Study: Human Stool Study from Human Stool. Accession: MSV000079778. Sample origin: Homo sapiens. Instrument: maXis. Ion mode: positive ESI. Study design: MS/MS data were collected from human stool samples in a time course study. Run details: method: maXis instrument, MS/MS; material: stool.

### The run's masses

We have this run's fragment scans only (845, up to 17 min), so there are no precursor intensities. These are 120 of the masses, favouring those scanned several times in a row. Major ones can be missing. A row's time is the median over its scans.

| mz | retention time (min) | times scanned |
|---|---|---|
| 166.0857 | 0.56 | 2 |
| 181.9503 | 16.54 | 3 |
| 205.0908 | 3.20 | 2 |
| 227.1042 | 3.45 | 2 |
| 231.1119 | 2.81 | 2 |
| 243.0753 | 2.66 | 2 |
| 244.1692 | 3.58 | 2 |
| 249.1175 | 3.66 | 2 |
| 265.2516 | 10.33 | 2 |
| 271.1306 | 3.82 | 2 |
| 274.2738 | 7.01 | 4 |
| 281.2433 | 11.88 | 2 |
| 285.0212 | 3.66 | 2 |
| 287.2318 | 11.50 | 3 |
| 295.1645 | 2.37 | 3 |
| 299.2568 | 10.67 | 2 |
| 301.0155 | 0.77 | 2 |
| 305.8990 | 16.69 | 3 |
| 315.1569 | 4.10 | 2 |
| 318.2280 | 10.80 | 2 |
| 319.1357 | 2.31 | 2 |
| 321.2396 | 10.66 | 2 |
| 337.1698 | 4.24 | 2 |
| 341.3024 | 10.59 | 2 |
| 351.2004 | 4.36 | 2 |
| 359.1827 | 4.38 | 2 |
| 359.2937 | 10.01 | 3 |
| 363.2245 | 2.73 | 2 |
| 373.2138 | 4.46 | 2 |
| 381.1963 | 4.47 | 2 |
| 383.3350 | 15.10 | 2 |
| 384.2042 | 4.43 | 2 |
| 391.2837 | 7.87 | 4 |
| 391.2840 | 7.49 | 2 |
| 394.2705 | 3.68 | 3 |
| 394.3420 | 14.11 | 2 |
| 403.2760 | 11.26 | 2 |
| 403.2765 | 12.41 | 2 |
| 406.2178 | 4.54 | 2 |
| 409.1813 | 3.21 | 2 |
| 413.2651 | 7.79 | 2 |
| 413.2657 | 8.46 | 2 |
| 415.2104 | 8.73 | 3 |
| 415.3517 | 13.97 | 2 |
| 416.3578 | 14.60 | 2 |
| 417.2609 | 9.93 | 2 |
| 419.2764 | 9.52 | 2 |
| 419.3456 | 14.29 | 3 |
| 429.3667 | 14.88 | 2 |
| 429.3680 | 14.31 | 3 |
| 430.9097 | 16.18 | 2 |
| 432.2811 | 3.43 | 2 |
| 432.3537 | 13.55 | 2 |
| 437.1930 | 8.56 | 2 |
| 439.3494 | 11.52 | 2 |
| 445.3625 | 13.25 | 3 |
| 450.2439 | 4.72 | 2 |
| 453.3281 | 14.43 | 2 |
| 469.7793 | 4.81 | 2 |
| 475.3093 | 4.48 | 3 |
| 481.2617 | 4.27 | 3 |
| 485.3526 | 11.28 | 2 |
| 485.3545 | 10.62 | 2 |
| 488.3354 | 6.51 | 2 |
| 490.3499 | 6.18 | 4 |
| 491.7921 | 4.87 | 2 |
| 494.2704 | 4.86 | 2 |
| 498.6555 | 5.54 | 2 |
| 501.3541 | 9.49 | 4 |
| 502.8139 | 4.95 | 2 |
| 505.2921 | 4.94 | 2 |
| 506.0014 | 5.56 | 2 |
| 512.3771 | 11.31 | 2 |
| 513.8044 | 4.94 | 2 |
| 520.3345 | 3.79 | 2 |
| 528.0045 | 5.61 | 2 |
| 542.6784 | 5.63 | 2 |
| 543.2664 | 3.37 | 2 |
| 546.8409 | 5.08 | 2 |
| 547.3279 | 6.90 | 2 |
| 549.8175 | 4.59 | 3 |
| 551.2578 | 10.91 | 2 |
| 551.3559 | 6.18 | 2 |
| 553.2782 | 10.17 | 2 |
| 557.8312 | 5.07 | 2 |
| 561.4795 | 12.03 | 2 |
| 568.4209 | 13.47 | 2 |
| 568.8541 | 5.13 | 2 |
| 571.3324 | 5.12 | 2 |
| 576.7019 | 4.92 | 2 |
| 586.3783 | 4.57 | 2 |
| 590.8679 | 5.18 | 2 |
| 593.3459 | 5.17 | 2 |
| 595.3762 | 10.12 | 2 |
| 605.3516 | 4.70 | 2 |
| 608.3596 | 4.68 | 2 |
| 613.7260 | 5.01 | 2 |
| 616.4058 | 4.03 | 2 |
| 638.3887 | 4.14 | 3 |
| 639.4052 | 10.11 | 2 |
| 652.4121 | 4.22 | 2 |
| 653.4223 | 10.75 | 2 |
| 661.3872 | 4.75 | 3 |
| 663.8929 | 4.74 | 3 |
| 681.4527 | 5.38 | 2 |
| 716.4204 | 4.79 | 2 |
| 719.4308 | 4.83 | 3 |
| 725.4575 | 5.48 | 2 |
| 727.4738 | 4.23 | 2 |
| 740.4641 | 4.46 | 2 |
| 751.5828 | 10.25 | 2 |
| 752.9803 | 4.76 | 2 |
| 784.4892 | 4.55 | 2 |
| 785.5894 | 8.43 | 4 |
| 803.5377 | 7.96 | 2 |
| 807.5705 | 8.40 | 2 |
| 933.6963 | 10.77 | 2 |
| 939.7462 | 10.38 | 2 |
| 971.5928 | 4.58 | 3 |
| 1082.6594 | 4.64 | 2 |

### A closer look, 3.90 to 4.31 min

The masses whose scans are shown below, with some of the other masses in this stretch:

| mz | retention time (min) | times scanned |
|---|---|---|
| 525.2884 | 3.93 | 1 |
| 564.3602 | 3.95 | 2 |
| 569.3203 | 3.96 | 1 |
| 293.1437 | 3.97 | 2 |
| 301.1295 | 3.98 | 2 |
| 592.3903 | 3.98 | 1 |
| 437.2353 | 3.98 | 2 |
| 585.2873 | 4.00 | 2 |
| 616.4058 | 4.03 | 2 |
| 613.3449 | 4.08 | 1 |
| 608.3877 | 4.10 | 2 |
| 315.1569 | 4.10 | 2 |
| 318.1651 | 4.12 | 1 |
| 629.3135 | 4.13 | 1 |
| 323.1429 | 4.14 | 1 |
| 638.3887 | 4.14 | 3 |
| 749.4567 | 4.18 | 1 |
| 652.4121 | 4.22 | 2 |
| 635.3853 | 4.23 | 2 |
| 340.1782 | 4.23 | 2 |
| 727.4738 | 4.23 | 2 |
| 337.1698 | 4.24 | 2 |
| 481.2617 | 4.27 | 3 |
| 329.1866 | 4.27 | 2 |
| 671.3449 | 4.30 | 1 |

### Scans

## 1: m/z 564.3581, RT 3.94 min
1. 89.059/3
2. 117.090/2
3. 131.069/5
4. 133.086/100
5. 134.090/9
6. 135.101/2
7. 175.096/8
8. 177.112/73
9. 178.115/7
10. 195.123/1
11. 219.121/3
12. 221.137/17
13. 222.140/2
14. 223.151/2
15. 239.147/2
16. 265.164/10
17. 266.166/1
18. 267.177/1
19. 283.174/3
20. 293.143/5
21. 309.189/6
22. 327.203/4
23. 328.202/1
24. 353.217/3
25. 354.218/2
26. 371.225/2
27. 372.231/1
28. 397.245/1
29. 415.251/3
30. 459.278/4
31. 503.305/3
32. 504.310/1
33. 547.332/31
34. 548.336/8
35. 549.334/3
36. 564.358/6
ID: [M+NH4]+ of C24H50O13, probably dodecaethylene glycol, OCCOCCOCCOCCOCCOCCOCCOCCOCCOCCOCCOCCO. Confidence 0.82.
Peak assignments: 131.069 = C6H11O3+; 133.086 = C6H13O3+ from *CCOCCOCCO; 175.096 = C8H15O4+; 177.112 = C8H17O4+ from *CCOCCOCCOCCO; 221.137 = C10H21O5+ from *CCOCCOCCOCCOCCO; 265.164 = C12H25O6+ from *CCOCCOCCOCCOCCOCCO; 309.189 = C14H29O7+ from *CCOCCOCCOCCOCCOCCOCCO; 547.332 = C24H51O13+ (loss of NH3); 564.358 = precursor
Structure candidates for C24H50O13 [M+NH4]+, most likely first: dodecaethylene glycol, OCCOCCOCCOCCOCCOCCOCCOCCOCCOCCOCCOCCO, p=0.82; none of these, p=0.18

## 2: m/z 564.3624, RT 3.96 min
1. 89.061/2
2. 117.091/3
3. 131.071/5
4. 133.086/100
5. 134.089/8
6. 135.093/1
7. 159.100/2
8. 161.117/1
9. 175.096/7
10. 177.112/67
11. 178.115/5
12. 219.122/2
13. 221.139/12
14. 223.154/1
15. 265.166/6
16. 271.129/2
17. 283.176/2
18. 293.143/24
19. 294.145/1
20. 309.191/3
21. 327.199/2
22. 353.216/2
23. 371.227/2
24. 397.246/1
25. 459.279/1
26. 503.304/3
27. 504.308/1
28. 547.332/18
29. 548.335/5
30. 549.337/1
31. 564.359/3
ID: Composition C24H54NO13+; not identified further. Confidence 0.93.
Peak assignments: 131.071 = C6H11O3+; 133.086 = C6H13O3+; 175.096 = C8H15O4+; 177.112 = C8H17O4+; 221.139 = C10H21O5+; 265.166 = C12H25O6+; 547.332 = C24H51O13+ (loss of NH3); 564.359 = precursor

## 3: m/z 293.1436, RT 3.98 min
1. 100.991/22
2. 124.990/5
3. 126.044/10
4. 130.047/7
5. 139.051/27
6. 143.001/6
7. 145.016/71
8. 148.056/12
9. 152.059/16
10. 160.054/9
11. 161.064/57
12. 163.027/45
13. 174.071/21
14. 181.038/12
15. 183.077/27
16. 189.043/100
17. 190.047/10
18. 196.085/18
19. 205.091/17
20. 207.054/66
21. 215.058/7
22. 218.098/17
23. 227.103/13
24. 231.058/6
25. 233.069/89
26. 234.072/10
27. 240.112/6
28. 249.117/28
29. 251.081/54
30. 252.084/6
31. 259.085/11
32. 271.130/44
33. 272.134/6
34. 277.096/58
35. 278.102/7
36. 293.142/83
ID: Probably not a sample metabolite as such: calcium adduct ion, CaC15H25O3+. Confidence 0.55.

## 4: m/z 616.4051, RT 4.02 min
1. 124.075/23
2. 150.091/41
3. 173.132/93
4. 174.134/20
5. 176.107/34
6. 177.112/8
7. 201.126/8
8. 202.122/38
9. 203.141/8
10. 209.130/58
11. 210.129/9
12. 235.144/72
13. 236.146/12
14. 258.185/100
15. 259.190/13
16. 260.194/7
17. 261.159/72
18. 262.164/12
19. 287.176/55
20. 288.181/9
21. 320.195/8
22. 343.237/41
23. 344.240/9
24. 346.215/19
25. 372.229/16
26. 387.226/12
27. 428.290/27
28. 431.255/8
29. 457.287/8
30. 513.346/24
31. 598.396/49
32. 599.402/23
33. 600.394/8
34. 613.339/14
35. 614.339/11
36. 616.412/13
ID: Losses from the precursor: H2O to 598.396. No formula scored well. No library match.

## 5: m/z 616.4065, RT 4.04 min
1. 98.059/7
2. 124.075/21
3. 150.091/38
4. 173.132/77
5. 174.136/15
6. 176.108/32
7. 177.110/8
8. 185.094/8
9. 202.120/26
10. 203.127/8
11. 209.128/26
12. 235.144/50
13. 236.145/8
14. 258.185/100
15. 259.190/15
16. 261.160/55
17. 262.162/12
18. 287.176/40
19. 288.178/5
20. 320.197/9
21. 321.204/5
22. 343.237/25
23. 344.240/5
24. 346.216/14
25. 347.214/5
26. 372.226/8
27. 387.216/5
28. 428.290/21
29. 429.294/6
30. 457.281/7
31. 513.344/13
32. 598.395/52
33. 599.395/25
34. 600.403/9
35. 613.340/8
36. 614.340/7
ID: Losses from the precursor: H2O to 598.395. No formula scored well. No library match.

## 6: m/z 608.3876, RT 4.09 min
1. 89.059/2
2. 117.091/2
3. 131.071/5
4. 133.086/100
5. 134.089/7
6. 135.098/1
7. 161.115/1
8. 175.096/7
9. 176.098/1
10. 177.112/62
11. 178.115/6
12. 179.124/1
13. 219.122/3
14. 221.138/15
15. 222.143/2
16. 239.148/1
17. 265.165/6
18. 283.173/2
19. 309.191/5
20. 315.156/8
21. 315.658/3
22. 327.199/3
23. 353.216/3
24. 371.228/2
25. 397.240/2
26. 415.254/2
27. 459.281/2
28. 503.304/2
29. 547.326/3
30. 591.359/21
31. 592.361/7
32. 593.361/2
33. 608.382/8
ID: [M+NH4]+ of C26H54O14, probably HO-PEG13-OH, OCCOCCOCCOCCOCCOCCOCCOCCOCCOCCOCCOCCOCCO. Confidence 0.74. Likely class: Organooxygen compounds.
Peak assignments: 131.071 = C6H11O3+; 133.086 = C6H13O3+ from *CCOCCOCCO; 175.096 = C8H15O4+; 177.112 = C8H17O4+ from *CCOCCOCCOCCO; 221.138 = C10H21O5+ from *CCOCCOCCOCCOCCO; 265.165 = C12H25O6+ from *CCOCCOCCOCCOCCOCCO; 309.191 = C14H29O7+ from *CCOCCOCCOCCOCCOCCOCCO; 315.156 = C19H23O4+; 591.359 = C26H55O14+ (loss of NH3); 608.382 = precursor
Structure candidates for C26H54O14 [M+NH4]+, most likely first: HO-PEG13-OH, OCCOCCOCCOCCOCCOCCOCCOCCOCCOCCOCCOCCOCCO, p=0.74; none of these, p=0.26

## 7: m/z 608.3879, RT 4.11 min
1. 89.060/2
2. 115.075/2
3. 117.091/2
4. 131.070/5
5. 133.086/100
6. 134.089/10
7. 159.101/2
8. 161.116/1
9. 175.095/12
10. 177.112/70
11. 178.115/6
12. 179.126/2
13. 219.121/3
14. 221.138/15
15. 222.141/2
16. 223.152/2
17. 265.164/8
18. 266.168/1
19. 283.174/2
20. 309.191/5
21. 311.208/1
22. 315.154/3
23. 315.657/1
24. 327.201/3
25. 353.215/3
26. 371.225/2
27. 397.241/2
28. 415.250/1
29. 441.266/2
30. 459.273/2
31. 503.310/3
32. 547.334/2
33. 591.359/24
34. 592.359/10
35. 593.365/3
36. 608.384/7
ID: [M+NH4]+ of C26H54O14, probably HO-PEG13-OH, OCCOCCOCCOCCOCCOCCOCCOCCOCCOCCOCCOCCOCCO. Confidence 0.74.
Peak assignments: 131.070 = C6H11O3+; 133.086 = C6H13O3+ from *CCOCCOCCO; 175.095 = C8H15O4+; 177.112 = C8H17O4+ from *CCOCCOCCOCCO; 221.138 = C10H21O5+ from *CCOCCOCCOCCOCCO; 265.164 = C12H25O6+ from *CCOCCOCCOCCOCCOCCO; 309.191 = C14H29O7+ from *CCOCCOCCOCCOCCOCCOCCO; 591.359 = C26H55O14+ (loss of NH3); 608.384 = precursor
Structure candidates for C26H54O14 [M+NH4]+, most likely first: HO-PEG13-OH, OCCOCCOCCOCCOCCOCCOCCOCCOCCOCCOCCOCCOCCO, p=0.74; none of these, p=0.26

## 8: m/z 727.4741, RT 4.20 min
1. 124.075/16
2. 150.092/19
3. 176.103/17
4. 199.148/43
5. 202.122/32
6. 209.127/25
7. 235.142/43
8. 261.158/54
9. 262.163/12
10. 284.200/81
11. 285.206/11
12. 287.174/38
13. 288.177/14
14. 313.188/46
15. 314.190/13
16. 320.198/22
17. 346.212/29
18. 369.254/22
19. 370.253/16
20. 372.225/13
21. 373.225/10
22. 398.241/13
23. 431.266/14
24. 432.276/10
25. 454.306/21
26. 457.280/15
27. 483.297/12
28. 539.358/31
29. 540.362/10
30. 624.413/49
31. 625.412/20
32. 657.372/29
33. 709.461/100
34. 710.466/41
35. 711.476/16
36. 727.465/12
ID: Losses from the precursor: H2O to 709.461. Formula candidates: C38H67N2O11+, score 0.20. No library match.

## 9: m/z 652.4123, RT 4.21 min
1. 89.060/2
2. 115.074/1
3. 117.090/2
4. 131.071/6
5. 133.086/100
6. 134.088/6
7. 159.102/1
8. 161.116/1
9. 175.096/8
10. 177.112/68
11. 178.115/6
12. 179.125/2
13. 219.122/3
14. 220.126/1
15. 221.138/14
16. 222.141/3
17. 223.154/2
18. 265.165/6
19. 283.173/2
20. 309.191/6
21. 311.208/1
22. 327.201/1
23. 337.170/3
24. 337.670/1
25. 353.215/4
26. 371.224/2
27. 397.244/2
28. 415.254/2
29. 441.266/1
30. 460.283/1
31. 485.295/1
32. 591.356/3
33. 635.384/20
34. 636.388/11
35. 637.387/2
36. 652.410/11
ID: [M+NH4]+ of C28H58O15, probably HO-PEG14-OH, OCCOCCOCCOCCOCCOCCOCCOCCOCCOCCOCCOCCOCCOCCO. Confidence 0.84. Likely class: Organooxygen compounds.
Peak assignments: 131.071 = C6H11O3+; 133.086 = C6H13O3+ from *CCOCCOCCO; 175.096 = C8H15O4+; 177.112 = C8H17O4+ from *CCOCCOCCOCCO; 221.138 = C10H21O5+ from *CCOCCOCCOCCOCCO; 265.165 = C12H25O6+ from *CCOCCOCCOCCOCCOCCO; 309.191 = C14H29O7+ from *CCOCCOCCOCCOCCOCCOCCO; 353.215 = C16H33O8+ from *CCOCCOCCOCCOCCOCCOCCOCCO; 635.384 = C28H59O15+ (loss of NH3); 652.410 = precursor
Structure candidates for C28H58O15 [M+NH4]+, most likely first: HO-PEG14-OH, OCCOCCOCCOCCOCCOCCOCCOCCOCCOCCOCCOCCOCCOCCO, p=0.84; none of these, p=0.16

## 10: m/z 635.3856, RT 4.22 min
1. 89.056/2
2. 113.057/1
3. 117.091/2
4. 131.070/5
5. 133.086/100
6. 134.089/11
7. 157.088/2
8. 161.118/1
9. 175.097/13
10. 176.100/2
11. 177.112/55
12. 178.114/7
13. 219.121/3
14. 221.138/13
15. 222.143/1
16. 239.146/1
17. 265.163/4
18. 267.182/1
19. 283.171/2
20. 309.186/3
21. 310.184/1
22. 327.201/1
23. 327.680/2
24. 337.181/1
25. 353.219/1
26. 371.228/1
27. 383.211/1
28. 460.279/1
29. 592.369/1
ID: Comes out with scan 9, and the two masses fit one molecule, C28H58O15, as [M+NH4]+ there and [M+H]+ here. Tentatively HO-PEG14-OH, OCCOCCOCCOCCOCCOCCOCCOCCOCCOCCOCCOCCOCCOCCO (C28H58O15, [M+H]+). Confidence 0.59.
Peak assignments: 131.070 = C6H11O3+; 133.086 = C6H13O3+; 175.097 = C8H15O4+; 177.112 = C8H17O4+; 221.138 = C10H21O5+; 265.163 = C12H25O6+
Structure candidates for C28H58O15 [M+H]+, most likely first: HO-PEG14-OH, OCCOCCOCCOCCOCCOCCOCCOCCOCCOCCOCCOCCOCCOCCO, p=0.59; none of these, p=0.41

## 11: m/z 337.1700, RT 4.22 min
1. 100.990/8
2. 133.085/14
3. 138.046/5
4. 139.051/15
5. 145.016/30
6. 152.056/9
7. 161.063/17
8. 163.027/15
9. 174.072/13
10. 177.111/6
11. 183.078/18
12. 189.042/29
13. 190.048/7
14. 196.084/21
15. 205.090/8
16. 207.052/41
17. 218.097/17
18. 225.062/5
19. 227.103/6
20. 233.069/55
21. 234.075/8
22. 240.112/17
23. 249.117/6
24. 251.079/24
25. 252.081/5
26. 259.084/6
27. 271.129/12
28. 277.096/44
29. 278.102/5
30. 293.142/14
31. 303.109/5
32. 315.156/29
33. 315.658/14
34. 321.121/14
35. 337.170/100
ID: Probably not a sample metabolite as such: calcium adduct ion, CaC17H29O4+. Confidence 0.61.

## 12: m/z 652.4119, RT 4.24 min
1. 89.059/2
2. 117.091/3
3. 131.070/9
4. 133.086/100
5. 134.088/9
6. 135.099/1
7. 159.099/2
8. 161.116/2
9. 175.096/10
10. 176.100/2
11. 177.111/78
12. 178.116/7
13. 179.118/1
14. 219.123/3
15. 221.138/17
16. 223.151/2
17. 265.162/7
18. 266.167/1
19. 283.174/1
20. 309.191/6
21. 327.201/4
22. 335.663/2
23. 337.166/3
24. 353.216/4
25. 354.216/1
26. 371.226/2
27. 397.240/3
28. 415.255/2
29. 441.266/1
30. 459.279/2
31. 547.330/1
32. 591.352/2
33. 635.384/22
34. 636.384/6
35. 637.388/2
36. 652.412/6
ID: [M+NH4]+ of C28H58O15, probably HO-PEG14-OH, OCCOCCOCCOCCOCCOCCOCCOCCOCCOCCOCCOCCOCCOCCO. Confidence 0.83. Likely class: Organooxygen compounds.
Peak assignments: 131.070 = C6H11O3+; 133.086 = C6H13O3+ from *CCOCCOCCO; 175.096 = C8H15O4+; 177.111 = C8H17O4+ from *CCOCCOCCOCCO; 221.138 = C10H21O5+ from *CCOCCOCCOCCOCCO; 265.162 = C12H25O6+ from *CCOCCOCCOCCOCCOCCO; 309.191 = C14H29O7+ from *CCOCCOCCOCCOCCOCCOCCO; 635.384 = C28H59O15+ (loss of NH3); 636.384 = C27H58NO15+ (loss of CH4); 652.412 = precursor
Structure candidates for C28H58O15 [M+NH4]+, most likely first: HO-PEG14-OH, OCCOCCOCCOCCOCCOCCOCCOCCOCCOCCOCCOCCOCCOCCO, p=0.83; none of these, p=0.17

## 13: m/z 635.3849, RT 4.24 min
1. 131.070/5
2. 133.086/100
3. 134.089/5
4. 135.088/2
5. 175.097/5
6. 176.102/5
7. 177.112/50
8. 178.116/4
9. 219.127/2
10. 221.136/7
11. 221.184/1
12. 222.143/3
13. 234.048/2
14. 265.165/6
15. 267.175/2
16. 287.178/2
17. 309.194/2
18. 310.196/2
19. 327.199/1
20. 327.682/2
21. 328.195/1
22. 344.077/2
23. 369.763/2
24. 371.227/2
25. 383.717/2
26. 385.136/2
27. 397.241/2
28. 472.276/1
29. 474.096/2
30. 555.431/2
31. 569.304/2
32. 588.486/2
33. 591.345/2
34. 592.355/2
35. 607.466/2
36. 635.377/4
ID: Comes out with scan 9, and the two masses fit one molecule, C28H58O15, as [M+NH4]+ there and [M+H]+ here. Tentatively HO-PEG14-OH, OCCOCCOCCOCCOCCOCCOCCOCCOCCOCCOCCOCCOCCOCCO (C28H58O15, [M+H]+). Confidence 0.57.
Peak assignments: 131.070 = C6H11O3+; 133.086 = C6H13O3+; 175.097 = C8H15O4+; 177.112 = C8H17O4+; 221.136 = C10H21O5+; 265.165 = C12H25O6+; 635.377 = precursor
Structure candidates for C28H58O15 [M+H]+, most likely first: HO-PEG14-OH, OCCOCCOCCOCCOCCOCCOCCOCCOCCOCCOCCOCCOCCOCCO, p=0.57; none of these, p=0.43

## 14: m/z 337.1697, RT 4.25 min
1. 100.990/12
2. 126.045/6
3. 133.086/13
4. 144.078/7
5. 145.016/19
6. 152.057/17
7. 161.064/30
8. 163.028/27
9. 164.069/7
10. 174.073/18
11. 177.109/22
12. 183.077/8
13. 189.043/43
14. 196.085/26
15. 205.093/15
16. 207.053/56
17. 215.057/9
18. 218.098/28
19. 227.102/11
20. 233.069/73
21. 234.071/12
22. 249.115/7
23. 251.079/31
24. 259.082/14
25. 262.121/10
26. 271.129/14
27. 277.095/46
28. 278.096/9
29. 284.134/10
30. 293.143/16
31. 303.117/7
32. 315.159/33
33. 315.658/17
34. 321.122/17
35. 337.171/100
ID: Probably not a sample metabolite as such: calcium adduct ion, CaC17H29O4+. Confidence 0.61.

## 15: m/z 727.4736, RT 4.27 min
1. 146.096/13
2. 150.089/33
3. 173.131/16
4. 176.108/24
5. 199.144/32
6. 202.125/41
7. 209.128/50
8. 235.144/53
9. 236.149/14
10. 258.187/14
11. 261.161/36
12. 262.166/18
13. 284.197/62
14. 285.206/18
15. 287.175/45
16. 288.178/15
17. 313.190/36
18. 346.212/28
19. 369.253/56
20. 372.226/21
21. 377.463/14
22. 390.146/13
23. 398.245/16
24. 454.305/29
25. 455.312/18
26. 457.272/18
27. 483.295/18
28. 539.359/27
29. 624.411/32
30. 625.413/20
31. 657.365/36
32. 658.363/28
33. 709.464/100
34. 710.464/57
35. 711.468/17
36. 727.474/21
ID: Losses from the precursor: H2O to 709.464. Formula candidates: C38H67N2O11+, score 0.20. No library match.

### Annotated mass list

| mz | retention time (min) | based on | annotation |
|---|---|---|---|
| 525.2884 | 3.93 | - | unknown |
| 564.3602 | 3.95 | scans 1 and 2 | likely dodecaethylene glycol, C24H50O13 [M+NH4]+, usually a lab contaminant |
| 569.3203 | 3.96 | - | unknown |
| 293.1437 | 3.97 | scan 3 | probably a calcium adduct ion, in a PEG-type series, so probably a contaminant |
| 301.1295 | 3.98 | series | likely a PEG-type polymer or detergent, one of a series 44.026 Da apart in neutral mass |
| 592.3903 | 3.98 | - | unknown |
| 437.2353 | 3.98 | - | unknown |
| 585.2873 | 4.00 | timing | probably [M+K]+ of the molecule that gives 564.3602 (likely dodecaethylene glycol), usually a lab contaminant |
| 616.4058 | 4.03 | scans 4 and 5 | unknown |
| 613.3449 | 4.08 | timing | probably [M+Na]+ of the molecule that gives 608.3877 (likely HO-PEG13-OH), usually a lab contaminant |
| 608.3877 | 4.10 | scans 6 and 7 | likely HO-PEG13-OH, C26H54O14 [M+NH4]+, usually a lab contaminant |
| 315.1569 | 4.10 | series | likely a PEG-type polymer or detergent, one of a series 44.026 Da apart in neutral mass |
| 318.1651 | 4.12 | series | likely a PEG-type polymer or detergent, one of a series 44.026 Da apart in neutral mass |
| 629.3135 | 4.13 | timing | probably [M+K]+ of the molecule that gives 608.3877 (likely HO-PEG13-OH), usually a lab contaminant |
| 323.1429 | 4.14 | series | likely a PEG-type polymer or detergent, one of a series 44.026 Da apart in neutral mass |
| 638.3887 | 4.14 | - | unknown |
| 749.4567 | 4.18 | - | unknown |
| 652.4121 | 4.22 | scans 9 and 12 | likely HO-PEG14-OH, C28H58O15 [M+NH4]+, usually a lab contaminant |
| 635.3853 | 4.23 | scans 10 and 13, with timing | probably [M+H]+ of the molecule that gives 652.4121 (likely HO-PEG14-OH), usually a lab contaminant |
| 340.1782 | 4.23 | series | likely a PEG-type polymer or detergent, one of a series 44.026 Da apart in neutral mass |
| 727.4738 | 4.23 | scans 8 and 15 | unknown |
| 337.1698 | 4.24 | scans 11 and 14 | probably a calcium adduct ion, in a PEG-type series, so probably a contaminant |
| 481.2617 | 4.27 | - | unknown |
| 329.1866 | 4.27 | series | likely a PEG-type polymer or detergent, one of a series 44.026 Da apart in neutral mass |
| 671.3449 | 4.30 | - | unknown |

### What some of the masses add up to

- At 3.95 min, 2 masses probably come from one molecule, likely dodecaethylene glycol (C24H50O13), usually a lab contaminant: 564.3602 [M+NH4]+ and 585.2873 [M+K]+.
- At 4.10 min, 3 masses probably come from one molecule, likely HO-PEG13-OH (C26H54O14), usually a lab contaminant: 608.3877 [M+NH4]+, 613.3449 [M+Na]+ and 629.3135 [M+K]+.
- At 4.22 min, 2 masses probably come from one molecule, likely HO-PEG14-OH (C28H58O15), usually a lab contaminant: 652.4121 [M+NH4]+ and 635.3853 [M+H]+.